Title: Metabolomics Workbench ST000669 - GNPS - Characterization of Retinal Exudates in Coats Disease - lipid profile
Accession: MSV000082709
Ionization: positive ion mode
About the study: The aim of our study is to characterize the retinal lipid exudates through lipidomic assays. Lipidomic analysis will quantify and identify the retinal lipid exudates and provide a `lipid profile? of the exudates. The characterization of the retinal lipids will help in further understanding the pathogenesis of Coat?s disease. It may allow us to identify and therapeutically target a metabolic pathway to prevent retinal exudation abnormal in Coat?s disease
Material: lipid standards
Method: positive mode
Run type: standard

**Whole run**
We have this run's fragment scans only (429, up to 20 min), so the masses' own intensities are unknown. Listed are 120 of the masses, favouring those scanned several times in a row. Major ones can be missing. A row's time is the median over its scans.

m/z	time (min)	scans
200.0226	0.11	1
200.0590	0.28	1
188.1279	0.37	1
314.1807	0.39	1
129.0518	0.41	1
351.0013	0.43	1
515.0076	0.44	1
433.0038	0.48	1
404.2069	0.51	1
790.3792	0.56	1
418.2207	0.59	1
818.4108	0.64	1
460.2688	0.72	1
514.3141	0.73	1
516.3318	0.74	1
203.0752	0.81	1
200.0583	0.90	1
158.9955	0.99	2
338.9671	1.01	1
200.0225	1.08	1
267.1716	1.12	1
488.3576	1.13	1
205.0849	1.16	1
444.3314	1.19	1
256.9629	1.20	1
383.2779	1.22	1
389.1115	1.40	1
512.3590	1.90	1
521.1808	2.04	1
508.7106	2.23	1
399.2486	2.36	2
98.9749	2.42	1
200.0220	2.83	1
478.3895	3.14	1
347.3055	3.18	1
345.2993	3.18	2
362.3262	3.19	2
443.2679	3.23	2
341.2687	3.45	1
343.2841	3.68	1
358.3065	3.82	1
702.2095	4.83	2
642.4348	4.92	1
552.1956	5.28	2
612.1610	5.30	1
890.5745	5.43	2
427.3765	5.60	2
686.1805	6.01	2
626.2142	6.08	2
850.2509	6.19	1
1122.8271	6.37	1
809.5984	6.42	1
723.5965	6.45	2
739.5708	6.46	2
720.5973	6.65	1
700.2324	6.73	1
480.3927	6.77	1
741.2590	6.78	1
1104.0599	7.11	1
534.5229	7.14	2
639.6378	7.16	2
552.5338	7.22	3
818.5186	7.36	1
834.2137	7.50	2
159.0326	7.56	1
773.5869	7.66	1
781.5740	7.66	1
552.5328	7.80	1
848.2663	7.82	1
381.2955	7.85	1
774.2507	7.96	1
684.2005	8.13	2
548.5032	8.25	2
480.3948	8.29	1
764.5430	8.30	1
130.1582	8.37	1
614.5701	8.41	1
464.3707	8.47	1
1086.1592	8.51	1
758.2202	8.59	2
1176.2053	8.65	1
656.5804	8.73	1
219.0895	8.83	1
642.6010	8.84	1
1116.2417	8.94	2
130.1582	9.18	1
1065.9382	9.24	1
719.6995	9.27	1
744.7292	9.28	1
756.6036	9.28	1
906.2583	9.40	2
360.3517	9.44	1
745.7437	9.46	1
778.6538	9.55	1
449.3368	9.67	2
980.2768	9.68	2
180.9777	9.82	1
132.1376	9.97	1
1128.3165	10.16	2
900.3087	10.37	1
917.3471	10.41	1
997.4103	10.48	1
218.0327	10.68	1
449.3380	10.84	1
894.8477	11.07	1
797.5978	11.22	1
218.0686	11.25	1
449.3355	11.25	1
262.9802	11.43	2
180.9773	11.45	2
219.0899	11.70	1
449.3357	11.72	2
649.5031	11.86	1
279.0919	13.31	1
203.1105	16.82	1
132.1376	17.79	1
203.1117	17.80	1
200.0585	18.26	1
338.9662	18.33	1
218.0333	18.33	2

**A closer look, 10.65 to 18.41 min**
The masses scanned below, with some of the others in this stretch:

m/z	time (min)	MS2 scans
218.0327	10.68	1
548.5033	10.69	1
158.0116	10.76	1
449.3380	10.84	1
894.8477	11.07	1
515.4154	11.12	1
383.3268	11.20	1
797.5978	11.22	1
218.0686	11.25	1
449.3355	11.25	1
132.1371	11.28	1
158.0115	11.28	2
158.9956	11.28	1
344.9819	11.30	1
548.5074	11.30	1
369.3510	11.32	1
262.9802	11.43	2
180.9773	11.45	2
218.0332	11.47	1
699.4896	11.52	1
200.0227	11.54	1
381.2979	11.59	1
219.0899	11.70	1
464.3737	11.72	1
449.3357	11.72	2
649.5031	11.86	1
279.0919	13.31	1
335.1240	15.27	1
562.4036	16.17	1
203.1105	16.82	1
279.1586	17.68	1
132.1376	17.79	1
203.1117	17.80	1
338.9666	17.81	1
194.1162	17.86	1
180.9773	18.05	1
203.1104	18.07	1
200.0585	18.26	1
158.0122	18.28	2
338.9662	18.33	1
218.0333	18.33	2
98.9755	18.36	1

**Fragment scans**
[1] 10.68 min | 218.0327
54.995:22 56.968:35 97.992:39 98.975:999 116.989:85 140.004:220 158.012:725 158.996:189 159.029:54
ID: Likely calcium adduct ion: CaC6H12NO5+. Estimated probability 0.62.

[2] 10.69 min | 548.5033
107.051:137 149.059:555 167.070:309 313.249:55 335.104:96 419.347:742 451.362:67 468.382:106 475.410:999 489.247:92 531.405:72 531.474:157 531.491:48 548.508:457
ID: [M+NH4]+ of C35H62O3; probably Irganox 1076, CCCCCCCCCCCCCCCCCCOC(=O)CCc1cc(C(C)(C)C)c(O)c(C(C)(C)C)c1 or a near isomer. Estimated probability 0.75. Likely class: Fatty Acyls. This scan alone may not settle the call.
Annotated peaks:
  548.508 C35H66NO3+ (precursor)
  531.474 C35H63O3+ loss of NH3
  475.410 C31H55O3+ loss of C4H11N
  167.070 C9H11O3+
  149.059 C9H9O2+

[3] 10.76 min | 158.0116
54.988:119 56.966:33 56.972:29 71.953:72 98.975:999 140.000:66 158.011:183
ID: Likely inorganic or metal-containing ion. Estimated probability 0.80.

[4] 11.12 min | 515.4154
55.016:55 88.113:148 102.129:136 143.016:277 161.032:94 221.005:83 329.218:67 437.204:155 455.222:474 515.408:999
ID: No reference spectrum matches. No confident formula. Low-mass fragments fit 102.129 C6H16N+, 88.113 C5H14N+, 55.016 C3H3O+.

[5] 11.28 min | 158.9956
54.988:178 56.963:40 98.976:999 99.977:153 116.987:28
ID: Likely inorganic or metal-containing ion. Estimated probability 0.80.

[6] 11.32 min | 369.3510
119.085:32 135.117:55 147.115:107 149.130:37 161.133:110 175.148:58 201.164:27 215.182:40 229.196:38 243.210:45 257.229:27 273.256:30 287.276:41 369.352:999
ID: [M+H-H2O]+ of C27H46O; a weak lead is Cholesterol, CC(C)CCCC(C)C1CCC2C3CC=C4CC(O)CCC4(C)C3CCC12C or something close to it. Estimated probability 0.60. Likely class: Steroids and steroid derivatives.
Annotated peaks:
  369.352 C27H45+ (precursor)
  287.276 C21H35+ loss of C6H10
  273.256 C20H33+ loss of C7H12
  243.210 C18H27+
  229.196 C17H25+
  201.164 C15H21+
  175.148 C13H19+
  161.133 C12H17+
  135.117 C10H15+
  119.085 C9H11+
Candidates for C27H46O [M+H-H2O]+, with the chance of each:
  0.43 Cholesterol, CC(C)CCCC(C)C1CCC2C3CC=C4CC(O)CCC4(C)C3CCC12C
  0.57 not listed

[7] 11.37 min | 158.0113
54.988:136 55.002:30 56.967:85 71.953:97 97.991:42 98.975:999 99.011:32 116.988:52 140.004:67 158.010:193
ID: Likely inorganic or metal-containing ion. Estimated probability 0.80.

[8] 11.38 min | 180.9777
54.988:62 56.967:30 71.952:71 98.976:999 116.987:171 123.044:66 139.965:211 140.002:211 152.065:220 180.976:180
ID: Likely inorganic or metal-containing ion. Estimated probability 0.80.

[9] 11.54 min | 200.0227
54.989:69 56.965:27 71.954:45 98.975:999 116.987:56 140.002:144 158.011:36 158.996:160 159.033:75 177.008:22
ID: Likely calcium adduct ion: CaC6H10NO4+. Estimated probability 0.80.

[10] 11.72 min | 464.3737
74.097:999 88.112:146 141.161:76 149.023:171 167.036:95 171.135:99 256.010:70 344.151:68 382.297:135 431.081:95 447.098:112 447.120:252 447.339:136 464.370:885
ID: Ion formula probably C28H50NO4+. Estimated probability 0.76. Likely class: Steroids and steroid derivatives.
Annotated peaks:
  464.370 C28H50NO4+ (precursor)
  382.297 C22H40NO4+ loss of C6H10
  149.023 C8H5O3+
  88.112 C5H14N+
  74.097 C4H12N+

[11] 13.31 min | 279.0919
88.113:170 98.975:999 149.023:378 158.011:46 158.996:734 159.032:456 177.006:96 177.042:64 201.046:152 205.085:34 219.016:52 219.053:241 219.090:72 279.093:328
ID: Likely metal adduct ion. Estimated probability 0.56.

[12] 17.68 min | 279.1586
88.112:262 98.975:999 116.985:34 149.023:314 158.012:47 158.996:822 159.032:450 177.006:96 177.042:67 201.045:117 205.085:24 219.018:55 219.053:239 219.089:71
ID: Likely calcium adduct ion: CaC10H27N2O4+. Estimated probability 0.73.

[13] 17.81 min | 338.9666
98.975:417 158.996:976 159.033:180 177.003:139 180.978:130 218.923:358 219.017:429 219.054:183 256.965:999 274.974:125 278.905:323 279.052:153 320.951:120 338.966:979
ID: Likely inorganic or metal-containing ion. This scan alone may not settle the call. Estimated probability 0.76.

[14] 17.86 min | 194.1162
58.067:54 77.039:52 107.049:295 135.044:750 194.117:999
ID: Tentatively (4-carboxyphenyl)methyl-trimethylazanium, C[N+](C)(C)Cc1ccc(C(=O)O)cc1 (C11H16NO2, [M]+). Estimated probability 0.56.
Annotated peaks:
  194.117 C11H16NO2+ (precursor)
  135.044 C8H7O2+ loss of C3H9N
  107.049 C7H7O+ loss of C4H9NO
  77.039 C6H5+
Candidates for C11H16NO2 [M]+, with the chance of each:
  0.56 (4-carboxyphenyl)methyl-trimethylazanium, C[N+](C)(C)Cc1ccc(C(=O)O)cc1
  0.06 (3-carboxyphenyl)methyl-trimethylazanium, C[N+](C)(C)Cc1cccc(C(=O)O)c1
  0.38 not listed

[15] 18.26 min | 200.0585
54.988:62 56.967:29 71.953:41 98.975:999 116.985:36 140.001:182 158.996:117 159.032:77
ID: Likely calcium adduct ion: CaC7H14NO3+. Estimated probability 0.58.

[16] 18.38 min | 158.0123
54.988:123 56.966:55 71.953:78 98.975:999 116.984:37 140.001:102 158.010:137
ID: Likely inorganic or metal-containing ion. Estimated probability 0.80.

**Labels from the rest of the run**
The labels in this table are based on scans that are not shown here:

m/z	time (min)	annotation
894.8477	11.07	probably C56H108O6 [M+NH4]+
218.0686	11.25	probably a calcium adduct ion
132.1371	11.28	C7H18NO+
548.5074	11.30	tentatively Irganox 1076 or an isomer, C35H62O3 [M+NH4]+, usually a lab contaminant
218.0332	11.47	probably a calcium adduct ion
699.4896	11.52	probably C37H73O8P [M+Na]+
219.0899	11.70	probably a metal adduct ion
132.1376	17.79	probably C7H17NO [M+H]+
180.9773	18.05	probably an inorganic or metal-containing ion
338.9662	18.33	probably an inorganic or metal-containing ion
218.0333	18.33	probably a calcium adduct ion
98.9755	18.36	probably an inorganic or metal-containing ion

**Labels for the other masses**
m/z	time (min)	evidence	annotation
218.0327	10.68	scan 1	probably a calcium adduct ion
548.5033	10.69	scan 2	likely Irganox 1076 or an isomer, C35H62O3 [M+NH4]+, usually a lab contaminant
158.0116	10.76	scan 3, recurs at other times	probably an inorganic or metal-containing ion (perhaps background, or a peak's tail)
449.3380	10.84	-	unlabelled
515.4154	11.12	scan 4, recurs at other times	unlabelled (perhaps background, or a peak's tail)
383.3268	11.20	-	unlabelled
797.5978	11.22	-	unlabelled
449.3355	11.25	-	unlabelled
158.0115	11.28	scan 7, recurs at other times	probably an inorganic or metal-containing ion (perhaps background, or a peak's tail)
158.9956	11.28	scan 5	probably an inorganic or metal-containing ion
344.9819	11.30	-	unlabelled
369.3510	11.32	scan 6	tentatively Cholesterol or an isomer, C27H46O [M+H-H2O]+
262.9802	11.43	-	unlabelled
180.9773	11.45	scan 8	probably an inorganic or metal-containing ion
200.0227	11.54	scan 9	probably a calcium adduct ion
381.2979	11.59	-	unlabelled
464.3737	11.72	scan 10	tentatively C28H50NO4+
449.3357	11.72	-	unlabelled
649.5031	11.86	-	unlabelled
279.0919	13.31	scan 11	probably a metal adduct ion
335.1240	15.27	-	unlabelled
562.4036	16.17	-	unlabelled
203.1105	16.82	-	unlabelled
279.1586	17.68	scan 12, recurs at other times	probably a calcium adduct ion (perhaps background, or a peak's tail)
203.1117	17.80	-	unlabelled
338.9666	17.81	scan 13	probably an inorganic or metal-containing ion
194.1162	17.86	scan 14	tentatively (4-carboxyphenyl)methyl-trimethylazanium, C11H16NO2 [M]+, usually a lab contaminant
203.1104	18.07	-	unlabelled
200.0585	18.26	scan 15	probably a calcium adduct ion
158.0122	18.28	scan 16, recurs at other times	probably an inorganic or metal-containing ion (perhaps background, or a peak's tail)